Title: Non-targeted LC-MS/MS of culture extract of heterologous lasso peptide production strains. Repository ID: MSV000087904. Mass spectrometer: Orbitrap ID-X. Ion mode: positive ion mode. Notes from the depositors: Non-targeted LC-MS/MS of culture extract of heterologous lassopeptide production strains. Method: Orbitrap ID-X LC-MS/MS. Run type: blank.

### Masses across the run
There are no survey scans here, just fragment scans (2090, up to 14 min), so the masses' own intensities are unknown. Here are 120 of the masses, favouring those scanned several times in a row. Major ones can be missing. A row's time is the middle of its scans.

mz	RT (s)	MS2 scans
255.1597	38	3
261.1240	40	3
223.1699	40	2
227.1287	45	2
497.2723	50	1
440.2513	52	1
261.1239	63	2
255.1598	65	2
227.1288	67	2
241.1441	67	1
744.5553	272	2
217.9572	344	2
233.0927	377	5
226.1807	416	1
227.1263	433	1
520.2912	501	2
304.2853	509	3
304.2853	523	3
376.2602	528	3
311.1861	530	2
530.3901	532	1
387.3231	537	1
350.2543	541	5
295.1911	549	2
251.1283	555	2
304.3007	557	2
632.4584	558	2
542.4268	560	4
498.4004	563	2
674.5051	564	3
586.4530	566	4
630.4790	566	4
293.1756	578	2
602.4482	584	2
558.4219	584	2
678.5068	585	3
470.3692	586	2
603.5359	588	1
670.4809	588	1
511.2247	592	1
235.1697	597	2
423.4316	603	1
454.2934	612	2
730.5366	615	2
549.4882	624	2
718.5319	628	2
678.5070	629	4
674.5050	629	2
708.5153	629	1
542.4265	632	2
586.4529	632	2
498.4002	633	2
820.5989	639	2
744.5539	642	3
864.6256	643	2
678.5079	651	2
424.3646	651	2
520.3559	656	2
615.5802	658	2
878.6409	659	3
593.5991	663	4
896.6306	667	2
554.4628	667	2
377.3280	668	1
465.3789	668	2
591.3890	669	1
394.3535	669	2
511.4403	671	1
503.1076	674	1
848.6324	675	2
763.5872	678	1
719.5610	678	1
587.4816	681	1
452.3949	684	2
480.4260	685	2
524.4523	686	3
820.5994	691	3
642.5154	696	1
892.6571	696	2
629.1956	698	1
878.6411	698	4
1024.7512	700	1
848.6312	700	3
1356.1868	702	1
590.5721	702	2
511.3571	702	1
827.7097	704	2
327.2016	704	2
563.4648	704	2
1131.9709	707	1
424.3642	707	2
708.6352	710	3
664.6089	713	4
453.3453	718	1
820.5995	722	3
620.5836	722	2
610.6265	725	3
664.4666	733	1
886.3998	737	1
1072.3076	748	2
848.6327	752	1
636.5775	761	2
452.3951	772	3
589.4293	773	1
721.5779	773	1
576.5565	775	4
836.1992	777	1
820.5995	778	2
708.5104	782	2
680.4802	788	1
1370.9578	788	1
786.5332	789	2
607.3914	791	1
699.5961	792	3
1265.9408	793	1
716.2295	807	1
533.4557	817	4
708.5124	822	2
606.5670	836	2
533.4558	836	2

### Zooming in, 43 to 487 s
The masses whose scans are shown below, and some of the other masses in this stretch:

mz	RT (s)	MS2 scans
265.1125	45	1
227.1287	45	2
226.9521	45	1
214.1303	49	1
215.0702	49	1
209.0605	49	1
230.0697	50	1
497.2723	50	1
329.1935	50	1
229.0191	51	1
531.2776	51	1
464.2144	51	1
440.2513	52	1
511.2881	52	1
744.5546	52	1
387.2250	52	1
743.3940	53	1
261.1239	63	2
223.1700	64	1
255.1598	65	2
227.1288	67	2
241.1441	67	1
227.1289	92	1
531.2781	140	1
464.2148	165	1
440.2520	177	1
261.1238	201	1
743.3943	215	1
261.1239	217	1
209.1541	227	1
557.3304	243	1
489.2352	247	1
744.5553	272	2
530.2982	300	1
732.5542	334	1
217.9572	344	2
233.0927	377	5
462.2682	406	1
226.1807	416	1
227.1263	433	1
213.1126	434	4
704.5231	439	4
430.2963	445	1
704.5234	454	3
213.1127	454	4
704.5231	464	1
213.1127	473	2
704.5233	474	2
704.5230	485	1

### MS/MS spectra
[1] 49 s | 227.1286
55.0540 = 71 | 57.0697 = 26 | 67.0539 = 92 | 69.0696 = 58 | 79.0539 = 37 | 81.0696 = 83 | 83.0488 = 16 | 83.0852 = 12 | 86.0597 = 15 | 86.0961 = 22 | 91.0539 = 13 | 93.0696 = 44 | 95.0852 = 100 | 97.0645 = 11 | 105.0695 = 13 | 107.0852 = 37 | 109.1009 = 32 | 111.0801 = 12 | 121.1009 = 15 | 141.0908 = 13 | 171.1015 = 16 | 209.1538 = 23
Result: Precursor loses C5H8O4 to 95.0852, C6H10O4 to 81.0696. Low-mass fragments fit 121.1009 C9H13+, 109.1009 C8H13+, 107.0852 C8H11+, 105.0695 C8H9+, 95.0852 C7H11+, 93.0696 C7H9+, 91.0539 C7H7+, 86.0961 C5H12N+, 83.0852 C6H11+, 81.0696 C6H9+, 79.0539 C6H7+, 69.0696 C5H9+, 67.0539 C5H7+, 57.0697 C4H9+, 55.0540 C4H7+. No formula scored well. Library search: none.

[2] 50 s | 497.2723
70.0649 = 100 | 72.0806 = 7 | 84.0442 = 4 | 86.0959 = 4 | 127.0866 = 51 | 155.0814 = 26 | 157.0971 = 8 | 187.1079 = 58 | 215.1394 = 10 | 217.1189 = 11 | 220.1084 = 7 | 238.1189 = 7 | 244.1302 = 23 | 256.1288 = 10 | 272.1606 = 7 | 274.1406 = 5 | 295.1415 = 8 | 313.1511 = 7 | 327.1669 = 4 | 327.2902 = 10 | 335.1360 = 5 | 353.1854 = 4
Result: Tentatively CC(NC(=O)C1CCCN1C(=O)CNC(=O)C(NC(=O)C1CCCN1C(=O)CN)C(C)C)C(=O)O or a related isomer (C22H36N6O7, [M+H]+). Estimated probability 0.52. Class: Polypeptides.
Annotated peaks: 70.0649: C4H8N+ | 72.0806: C4H10N+ | 84.0442: C4H6NO+ | 127.0866: C6H11N2O+ | 155.0814: C7H11N2O2+ | 157.0971: C7H13N2O2+ | 187.1079: C8H15N2O3+ | 215.1394: C10H19N2O3+ | 220.1084: C11H14N3O2+ | 238.1189: C11H16N3O3+ | 256.1288: C11H18N3O4+ | 272.1606: C12H22N3O4+ | 274.1406: C11H20N3O5+ | 313.1511: C13H21N4O5+ | 327.1669: C14H23N4O5+
Possible structures for C22H36N6O7 [M+H]+ (probability): CC(NC(=O)C1CCCN1C(=O)CNC(=O)C(NC(=O)C1CCCN1C(=O)CN)C(C)C)C(=O)O (39%) | none of these (61%)

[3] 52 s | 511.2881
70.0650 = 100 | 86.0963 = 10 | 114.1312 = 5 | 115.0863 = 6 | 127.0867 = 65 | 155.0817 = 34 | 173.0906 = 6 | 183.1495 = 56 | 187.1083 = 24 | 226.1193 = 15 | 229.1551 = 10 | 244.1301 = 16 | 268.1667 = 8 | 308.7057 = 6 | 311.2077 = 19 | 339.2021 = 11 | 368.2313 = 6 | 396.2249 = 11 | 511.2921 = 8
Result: Best ion formula, uncertain: C23H39N6O7+. Estimated probability 0.58.
Annotated peaks: 70.0650: C4H8N+ | 86.0963: C5H12N+ | 115.0863: C5H11N2O+ | 127.0867: C6H11N2O+ | 155.0817: C7H11N2O2+ | 183.1495: C10H19N2O+ | 187.1083: C8H15N2O3+ | 226.1193: C10H16N3O3+ | 229.1551: C11H21N2O3+ | 339.2021: C16H27N4O4+ | 396.2249: C18H30N5O5+ | 511.2921: precursor
Possible structures for C23H38N6O7 [M+H]+ (probability): CC(C)CC(NC(=O)C1CCCN1C(=O)CN)C(=O)NCC(=O)N1CCCC1C(=O)NC(C)C(=O)O (in silico) (10%) | none of these (90%)

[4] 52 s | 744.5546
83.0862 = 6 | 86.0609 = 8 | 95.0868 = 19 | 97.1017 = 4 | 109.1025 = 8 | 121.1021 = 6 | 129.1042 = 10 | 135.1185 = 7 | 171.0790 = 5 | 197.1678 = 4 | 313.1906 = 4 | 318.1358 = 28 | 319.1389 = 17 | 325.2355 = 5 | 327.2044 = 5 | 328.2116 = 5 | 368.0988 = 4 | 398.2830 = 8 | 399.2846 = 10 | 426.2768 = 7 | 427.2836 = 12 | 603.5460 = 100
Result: Likely the lipid PA 38:3 (C41H75O8P, [M+NH4]+). Estimated probability 0.75.
Annotated peaks: 83.0862: C6H11+ | 97.1017: C7H13+ | 313.1906: C17H30O3P+ | 318.1358: C18H23O3P+• | 325.2355: C19H33O4+ | 328.2116: C17H30NO5+ | 399.2846: C19H44O6P+ | 426.2768: C23H41NO4P+ | 603.5460: C36H76O4P+

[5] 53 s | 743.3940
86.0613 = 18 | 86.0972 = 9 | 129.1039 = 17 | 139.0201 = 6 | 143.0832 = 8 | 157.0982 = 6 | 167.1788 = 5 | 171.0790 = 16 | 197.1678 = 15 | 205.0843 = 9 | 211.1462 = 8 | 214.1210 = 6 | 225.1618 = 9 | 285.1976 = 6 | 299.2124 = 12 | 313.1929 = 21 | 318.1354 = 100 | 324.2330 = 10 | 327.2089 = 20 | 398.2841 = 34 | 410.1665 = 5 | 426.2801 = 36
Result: Low-mass fragments fit 167.1788 C12H23+, 86.0972 C5H12N+. No formula scored well. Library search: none.

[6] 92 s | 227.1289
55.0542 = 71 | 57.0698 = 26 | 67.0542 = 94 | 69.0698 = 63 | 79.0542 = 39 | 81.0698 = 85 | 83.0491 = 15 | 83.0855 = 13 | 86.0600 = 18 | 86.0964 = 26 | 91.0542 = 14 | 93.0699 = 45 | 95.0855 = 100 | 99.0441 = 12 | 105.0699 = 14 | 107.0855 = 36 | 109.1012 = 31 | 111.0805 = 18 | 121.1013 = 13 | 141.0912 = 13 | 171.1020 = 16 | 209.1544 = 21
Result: Precursor loses C5H8O4 to 95.0855, C6H10O4 to 81.0698. Low-mass fragments fit 171.1020 C9H15O3+, 141.0912 C8H13O2+, 121.1013 C9H13+, 109.1012 C8H13+, 107.0855 C8H11+, 105.0699 C8H9+, 95.0855 C7H11+, 93.0699 C7H9+, 91.0542 C7H7+, 86.0964 C5H12N+, 83.0855 C6H11+, 81.0698 C6H9+, 79.0542 C6H7+, 69.0698 C5H9+, 67.0542 C5H7+, 57.0698 C4H9+, 55.0542 C4H7+. No formula scored well. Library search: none.

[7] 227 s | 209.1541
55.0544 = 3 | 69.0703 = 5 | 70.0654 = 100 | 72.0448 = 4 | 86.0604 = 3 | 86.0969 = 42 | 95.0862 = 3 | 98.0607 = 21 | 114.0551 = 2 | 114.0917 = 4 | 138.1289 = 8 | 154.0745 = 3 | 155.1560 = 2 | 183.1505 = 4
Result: Low-mass fragments fit 86.0969 C5H12N+. No formula scored well. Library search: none.

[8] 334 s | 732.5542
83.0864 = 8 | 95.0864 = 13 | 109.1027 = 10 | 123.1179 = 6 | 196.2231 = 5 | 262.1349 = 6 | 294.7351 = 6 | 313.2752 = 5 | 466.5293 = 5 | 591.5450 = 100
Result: Best ion formula, uncertain: C40H79NO8P+. This spectrum alone may not be enough to confirm it. Estimated probability 0.64.
Annotated peaks: 83.0864: C6H11+ | 95.0864: C7H11+ | 313.2752: C19H37O3+ | 591.5450: C35H76O4P+

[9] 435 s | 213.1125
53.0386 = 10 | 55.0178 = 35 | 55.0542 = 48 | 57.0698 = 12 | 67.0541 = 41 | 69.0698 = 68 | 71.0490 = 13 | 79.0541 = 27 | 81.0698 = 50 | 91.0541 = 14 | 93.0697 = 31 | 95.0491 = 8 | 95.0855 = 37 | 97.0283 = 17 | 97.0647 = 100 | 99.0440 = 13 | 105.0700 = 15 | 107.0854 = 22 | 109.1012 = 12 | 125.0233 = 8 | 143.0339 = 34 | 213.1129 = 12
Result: Composition C11H17O4+; not identified further. Estimated probability 1.00.
Annotated peaks: 53.0386: C4H5+ | 55.0178: C3H3O+ | 55.0542: C4H7+ | 57.0698: C4H9+ | 67.0541: C5H7+ | 69.0698: C5H9+ | 71.0490: C4H7O+ | 79.0541: C6H7+ | 81.0698: C6H9+ | 91.0541: C7H7+ | 93.0697: C7H9+ | 95.0491: C6H7O+ | 95.0855: C7H11+ | 97.0283: C5H5O2+ | 97.0647: C6H9O+ | 99.0440: C5H7O2+ | 105.0700: C8H9+ | 107.0854: C8H11+ | 109.1012: C8H13+ | 125.0233: C6H5O3+ loss of C5H12O | 143.0339: C6H7O4+ loss of C5H10 | 213.1129: precursor

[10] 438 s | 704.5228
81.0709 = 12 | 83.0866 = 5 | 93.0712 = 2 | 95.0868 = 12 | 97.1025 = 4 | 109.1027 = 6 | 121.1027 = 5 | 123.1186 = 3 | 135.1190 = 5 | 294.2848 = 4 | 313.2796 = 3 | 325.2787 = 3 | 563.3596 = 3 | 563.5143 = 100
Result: Composition C38H75NO8P+; not identified further. Estimated probability 0.91.
Annotated peaks: 563.5143: C33H72O4P+

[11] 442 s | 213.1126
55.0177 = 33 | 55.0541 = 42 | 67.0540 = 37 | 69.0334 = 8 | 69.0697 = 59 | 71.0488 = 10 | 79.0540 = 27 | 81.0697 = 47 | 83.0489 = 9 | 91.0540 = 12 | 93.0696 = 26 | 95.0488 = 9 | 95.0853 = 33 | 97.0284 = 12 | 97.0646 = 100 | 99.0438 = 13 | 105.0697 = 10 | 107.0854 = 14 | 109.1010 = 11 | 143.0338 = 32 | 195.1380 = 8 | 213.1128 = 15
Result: Composition C11H17O4+; not identified further. Estimated probability 1.00.
Annotated peaks: 55.0177: C3H3O+ | 55.0541: C4H7+ | 67.0540: C5H7+ | 69.0334: C4H5O+ | 69.0697: C5H9+ | 71.0488: C4H7O+ | 79.0540: C6H7+ | 81.0697: C6H9+ | 83.0489: C5H7O+ | 91.0540: C7H7+ | 93.0696: C7H9+ | 95.0488: C6H7O+ | 95.0853: C7H11+ | 97.0284: C5H5O2+ | 97.0646: C6H9O+ | 99.0438: C5H7O2+ | 105.0697: C8H9+ | 107.0854: C8H11+ | 109.1010: C8H13+ | 143.0338: C6H7O4+ loss of C5H10 | 213.1128: precursor

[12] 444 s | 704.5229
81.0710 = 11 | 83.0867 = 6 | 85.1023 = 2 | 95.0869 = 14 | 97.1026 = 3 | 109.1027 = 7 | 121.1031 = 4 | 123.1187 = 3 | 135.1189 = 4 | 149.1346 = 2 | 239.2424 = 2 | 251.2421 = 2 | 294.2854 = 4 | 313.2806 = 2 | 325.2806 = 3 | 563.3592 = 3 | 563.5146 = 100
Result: Composition C38H75NO8P+; not identified further. Estimated probability 0.91.
Annotated peaks: 563.5146: C33H72O4P+

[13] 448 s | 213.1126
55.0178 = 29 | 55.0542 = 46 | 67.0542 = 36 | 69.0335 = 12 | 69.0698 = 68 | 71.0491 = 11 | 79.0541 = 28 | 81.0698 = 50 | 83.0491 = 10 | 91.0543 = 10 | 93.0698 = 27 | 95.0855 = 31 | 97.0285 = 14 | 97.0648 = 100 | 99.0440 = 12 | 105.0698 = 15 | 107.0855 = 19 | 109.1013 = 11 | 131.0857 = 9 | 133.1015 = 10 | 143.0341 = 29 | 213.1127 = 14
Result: Composition C11H17O4+; not identified further. Estimated probability 1.00.
Annotated peaks: 55.0178: C3H3O+ | 55.0542: C4H7+ | 67.0542: C5H7+ | 69.0335: C4H5O+ | 69.0698: C5H9+ | 71.0491: C4H7O+ | 79.0541: C6H7+ | 81.0698: C6H9+ | 83.0491: C5H7O+ | 91.0543: C7H7+ | 93.0698: C7H9+ | 95.0855: C7H11+ | 97.0285: C5H5O2+ | 97.0648: C6H9O+ | 99.0440: C5H7O2+ | 105.0698: C8H9+ | 107.0855: C8H11+ | 109.1013: C8H13+ | 131.0857: C10H11+ | 143.0341: C6H7O4+ loss of C5H10 | 213.1127: precursor

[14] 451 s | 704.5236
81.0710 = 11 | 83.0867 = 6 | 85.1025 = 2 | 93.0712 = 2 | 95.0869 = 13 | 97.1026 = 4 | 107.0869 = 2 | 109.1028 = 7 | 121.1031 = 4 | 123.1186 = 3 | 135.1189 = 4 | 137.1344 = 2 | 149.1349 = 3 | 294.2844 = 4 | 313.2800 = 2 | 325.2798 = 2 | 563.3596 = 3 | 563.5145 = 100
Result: Composition C38H75NO8P+; not identified further. Estimated probability 0.91.
Annotated peaks: 563.5145: C33H72O4P+

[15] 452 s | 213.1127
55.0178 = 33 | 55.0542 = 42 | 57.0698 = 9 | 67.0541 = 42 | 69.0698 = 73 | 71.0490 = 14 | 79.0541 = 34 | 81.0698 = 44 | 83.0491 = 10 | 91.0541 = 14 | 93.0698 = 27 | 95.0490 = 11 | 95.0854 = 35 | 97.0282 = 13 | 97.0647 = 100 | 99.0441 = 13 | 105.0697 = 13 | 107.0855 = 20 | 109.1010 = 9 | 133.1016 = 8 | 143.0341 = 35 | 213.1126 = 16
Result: Composition C11H17O4+; not identified further. Estimated probability 1.00.
Annotated peaks: 55.0178: C3H3O+ | 55.0542: C4H7+ | 57.0698: C4H9+ | 67.0541: C5H7+ | 69.0698: C5H9+ | 71.0490: C4H7O+ | 79.0541: C6H7+ | 81.0698: C6H9+ | 83.0491: C5H7O+ | 91.0541: C7H7+ | 93.0698: C7H9+ | 95.0490: C6H7O+ | 95.0854: C7H11+ | 97.0282: C5H5O2+ | 97.0647: C6H9O+ | 99.0441: C5H7O2+ | 105.0697: C8H9+ | 107.0855: C8H11+ | 109.1010: C8H13+ | 143.0341: C6H7O4+ loss of C5H10 | 213.1126: precursor

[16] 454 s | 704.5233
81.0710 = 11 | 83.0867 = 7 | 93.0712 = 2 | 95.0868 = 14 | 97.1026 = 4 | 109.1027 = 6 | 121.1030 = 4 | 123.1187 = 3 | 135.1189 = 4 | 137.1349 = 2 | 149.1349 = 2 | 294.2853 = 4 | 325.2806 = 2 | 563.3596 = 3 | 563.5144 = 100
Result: Composition C38H75NO8P+; not identified further. Estimated probability 0.91.
Annotated peaks: 563.5144: C33H72O4P+

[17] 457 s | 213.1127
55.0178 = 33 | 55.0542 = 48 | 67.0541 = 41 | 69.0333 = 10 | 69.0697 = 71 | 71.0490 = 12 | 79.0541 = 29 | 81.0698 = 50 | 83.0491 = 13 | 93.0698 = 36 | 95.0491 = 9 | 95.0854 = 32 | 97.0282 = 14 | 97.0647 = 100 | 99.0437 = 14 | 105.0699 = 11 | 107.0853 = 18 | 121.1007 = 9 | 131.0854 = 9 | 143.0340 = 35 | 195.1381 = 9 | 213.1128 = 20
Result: Composition C11H17O4+; not identified further. Estimated probability 1.00.
Annotated peaks: 55.0178: C3H3O+ | 55.0542: C4H7+ | 67.0541: C5H7+ | 69.0333: C4H5O+ | 69.0697: C5H9+ | 71.0490: C4H7O+ | 79.0541: C6H7+ | 81.0698: C6H9+ | 83.0491: C5H7O+ | 93.0698: C7H9+ | 95.0491: C6H7O+ | 95.0854: C7H11+ | 97.0282: C5H5O2+ | 97.0647: C6H9O+ | 99.0437: C5H7O2+ | 105.0699: C8H9+ | 107.0853: C8H11+ | 121.1007: C9H13+ loss of C2H4O4 | 131.0854: C10H11+ | 143.0340: C6H7O4+ loss of C5H10 | 213.1128: precursor

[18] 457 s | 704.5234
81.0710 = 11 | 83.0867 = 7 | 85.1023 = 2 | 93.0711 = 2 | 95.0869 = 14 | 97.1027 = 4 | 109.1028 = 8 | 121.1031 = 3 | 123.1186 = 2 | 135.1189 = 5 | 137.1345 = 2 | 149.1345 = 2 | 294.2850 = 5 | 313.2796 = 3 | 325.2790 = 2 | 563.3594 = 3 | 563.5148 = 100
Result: Composition C38H75NO8P+; not identified further. Estimated probability 0.91.
Annotated peaks: 563.5148: C33H72O4P+

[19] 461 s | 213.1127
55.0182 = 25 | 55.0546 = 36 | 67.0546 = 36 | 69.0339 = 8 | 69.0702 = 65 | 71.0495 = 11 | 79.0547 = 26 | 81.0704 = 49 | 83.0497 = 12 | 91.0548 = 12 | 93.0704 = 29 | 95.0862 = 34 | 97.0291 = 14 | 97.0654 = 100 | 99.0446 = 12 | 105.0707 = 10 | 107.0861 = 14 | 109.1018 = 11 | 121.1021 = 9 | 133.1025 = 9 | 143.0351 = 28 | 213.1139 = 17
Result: Composition C11H17O4+; not identified further. Estimated probability 1.00.
Annotated peaks: 55.0182: C3H3O+ | 55.0546: C4H7+ | 67.0546: C5H7+ | 69.0339: C4H5O+ | 69.0702: C5H9+ | 71.0495: C4H7O+ | 79.0547: C6H7+ | 81.0704: C6H9+ | 83.0497: C5H7O+ | 91.0548: C7H7+ | 93.0704: C7H9+ | 95.0862: C7H11+ | 97.0291: C5H5O2+ | 97.0654: C6H9O+ | 99.0446: C5H7O2+ | 105.0707: C8H9+ | 107.0861: C8H11+ | 109.1018: C8H13+ | 213.1139: precursor

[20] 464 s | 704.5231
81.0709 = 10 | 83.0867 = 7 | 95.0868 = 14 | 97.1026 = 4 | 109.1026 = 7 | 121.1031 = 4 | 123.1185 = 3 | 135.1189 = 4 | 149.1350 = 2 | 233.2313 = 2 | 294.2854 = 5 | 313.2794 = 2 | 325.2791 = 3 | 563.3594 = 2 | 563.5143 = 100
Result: Composition C38H75NO8P+; not identified further. Estimated probability 0.91.
Annotated peaks: 563.5143: C33H72O4P+

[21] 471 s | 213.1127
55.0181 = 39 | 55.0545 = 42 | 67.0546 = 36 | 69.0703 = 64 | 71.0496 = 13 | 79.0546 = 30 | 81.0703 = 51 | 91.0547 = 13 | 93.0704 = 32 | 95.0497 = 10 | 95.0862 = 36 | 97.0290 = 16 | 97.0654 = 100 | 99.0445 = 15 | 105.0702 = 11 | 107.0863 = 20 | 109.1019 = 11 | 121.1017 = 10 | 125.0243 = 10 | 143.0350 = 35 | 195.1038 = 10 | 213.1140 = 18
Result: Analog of 6-Pentyl-2H-pyran-2-one (CCCCCc1cccc(=O)o1); mass difference +46.0055, +CH2O2. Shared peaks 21, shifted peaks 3. So [M+H]+ of C11H16O4. The link is tentative.
Annotated peaks: 55.0181: C3H3O+ | 55.0545: C4H7+ | 67.0546: C5H7+ | 69.0703: C5H9+ | 71.0496: C4H7O+ | 79.0546: C6H7+ | 81.0703: C6H9+ | 91.0547: C7H7+ | 93.0704: C7H9+ | 95.0497: C6H7O+ | 95.0862: C7H11+ | 97.0290: C5H5O2+ | 97.0654: C6H9O+ | 99.0445: C5H7O2+ | 105.0702: C8H9+ | 107.0863: C8H11+ | 121.1017: C9H13+ loss of C2H4O4 | 213.1140: precursor

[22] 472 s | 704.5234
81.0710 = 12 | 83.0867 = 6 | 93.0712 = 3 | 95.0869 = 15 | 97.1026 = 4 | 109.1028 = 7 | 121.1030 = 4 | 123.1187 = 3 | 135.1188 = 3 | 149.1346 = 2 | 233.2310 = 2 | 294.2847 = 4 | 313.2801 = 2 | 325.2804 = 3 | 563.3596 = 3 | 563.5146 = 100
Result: Composition C38H75NO8P+; not identified further. Estimated probability 0.91.
Annotated peaks: 563.5146: C33H72O4P+

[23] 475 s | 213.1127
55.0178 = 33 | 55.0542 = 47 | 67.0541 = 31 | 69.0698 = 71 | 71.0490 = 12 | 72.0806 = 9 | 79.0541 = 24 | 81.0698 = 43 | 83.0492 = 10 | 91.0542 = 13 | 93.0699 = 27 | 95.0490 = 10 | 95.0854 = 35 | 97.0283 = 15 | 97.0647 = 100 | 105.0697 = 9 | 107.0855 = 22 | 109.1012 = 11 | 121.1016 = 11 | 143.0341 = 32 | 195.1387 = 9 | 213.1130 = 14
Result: Composition C11H17O4+; not identified further. Estimated probability 1.00.
Annotated peaks: 55.0178: C3H3O+ | 55.0542: C4H7+ | 67.0541: C5H7+ | 69.0698: C5H9+ | 71.0490: C4H7O+ | 79.0541: C6H7+ | 81.0698: C6H9+ | 83.0492: C5H7O+ | 91.0542: C7H7+ | 93.0699: C7H9+ | 95.0490: C6H7O+ | 95.0854: C7H11+ | 97.0283: C5H5O2+ | 97.0647: C6H9O+ | 105.0697: C8H9+ | 107.0855: C8H11+ | 109.1012: C8H13+ | 121.1016: C9H13+ loss of C2H4O4 | 143.0341: C6H7O4+ loss of C5H10 | 213.1130: precursor

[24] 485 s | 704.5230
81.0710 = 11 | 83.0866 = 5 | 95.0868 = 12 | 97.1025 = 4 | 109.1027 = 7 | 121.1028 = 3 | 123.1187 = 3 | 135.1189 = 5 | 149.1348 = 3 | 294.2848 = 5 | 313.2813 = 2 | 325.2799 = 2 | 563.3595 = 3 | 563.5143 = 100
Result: Composition C38H75NO8P+; not identified further. Estimated probability 0.91.
Annotated peaks: 563.5143: C33H72O4P+

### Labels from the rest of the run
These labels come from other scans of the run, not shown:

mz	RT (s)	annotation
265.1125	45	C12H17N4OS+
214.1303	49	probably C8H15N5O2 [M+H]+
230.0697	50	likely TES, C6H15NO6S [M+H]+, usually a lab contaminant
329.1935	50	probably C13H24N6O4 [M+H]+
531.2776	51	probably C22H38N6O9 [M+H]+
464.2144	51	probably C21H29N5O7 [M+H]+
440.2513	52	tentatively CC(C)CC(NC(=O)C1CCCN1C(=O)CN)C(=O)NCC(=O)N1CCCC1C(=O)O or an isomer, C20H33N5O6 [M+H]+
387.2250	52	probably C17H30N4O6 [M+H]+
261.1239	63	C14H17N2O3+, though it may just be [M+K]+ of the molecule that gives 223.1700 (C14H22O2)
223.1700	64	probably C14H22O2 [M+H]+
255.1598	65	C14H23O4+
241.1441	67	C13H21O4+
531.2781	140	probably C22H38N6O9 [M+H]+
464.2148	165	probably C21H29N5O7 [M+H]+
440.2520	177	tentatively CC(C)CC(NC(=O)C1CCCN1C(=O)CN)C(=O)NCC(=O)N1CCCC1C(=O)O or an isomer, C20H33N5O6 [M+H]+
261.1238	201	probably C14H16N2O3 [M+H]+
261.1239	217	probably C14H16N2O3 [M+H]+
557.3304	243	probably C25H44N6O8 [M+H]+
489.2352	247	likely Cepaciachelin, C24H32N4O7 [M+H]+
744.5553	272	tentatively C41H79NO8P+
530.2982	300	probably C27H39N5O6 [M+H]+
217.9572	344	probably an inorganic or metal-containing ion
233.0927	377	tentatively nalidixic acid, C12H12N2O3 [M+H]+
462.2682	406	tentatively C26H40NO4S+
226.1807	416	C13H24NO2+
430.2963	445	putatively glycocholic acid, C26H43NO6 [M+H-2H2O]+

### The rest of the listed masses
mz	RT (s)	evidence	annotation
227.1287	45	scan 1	unassigned
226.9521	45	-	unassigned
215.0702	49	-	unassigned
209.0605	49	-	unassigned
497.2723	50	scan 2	tentatively CC(NC(=O)C1CCCN1C(=O)CNC(=O)C(NC(=O)C1CCCN1C(=O)CN)C(C)C)C(=O)O or an isomer, C22H36N6O7 [M+H]+
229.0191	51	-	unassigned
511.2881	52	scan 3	tentatively C23H39N6O7+
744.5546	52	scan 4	likely PA 38:3, C41H75O8P [M+NH4]+
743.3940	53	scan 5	unassigned
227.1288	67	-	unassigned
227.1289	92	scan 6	unassigned
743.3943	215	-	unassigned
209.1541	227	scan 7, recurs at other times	unassigned (perhaps background, or a peak's tail)
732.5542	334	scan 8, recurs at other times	tentatively C40H79NO8P+ (perhaps background, or a peak's tail)
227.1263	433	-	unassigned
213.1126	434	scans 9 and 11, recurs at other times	C11H17O4+ (perhaps background, or a peak's tail)
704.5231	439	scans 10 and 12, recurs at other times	C38H75NO8P+ (perhaps background, or a peak's tail)
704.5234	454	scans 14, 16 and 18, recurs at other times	C38H75NO8P+ (perhaps background, or a peak's tail)
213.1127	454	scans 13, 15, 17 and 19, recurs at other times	C11H17O4+ (perhaps background, or a peak's tail)
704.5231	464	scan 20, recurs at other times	C38H75NO8P+ (perhaps background, or a peak's tail)
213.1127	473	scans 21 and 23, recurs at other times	probably C11H16O4 [M+H]+ (perhaps background, or a peak's tail)
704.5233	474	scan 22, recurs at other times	C38H75NO8P+ (perhaps background, or a peak's tail)
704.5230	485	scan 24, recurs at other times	C38H75NO8P+ (perhaps background, or a peak's tail)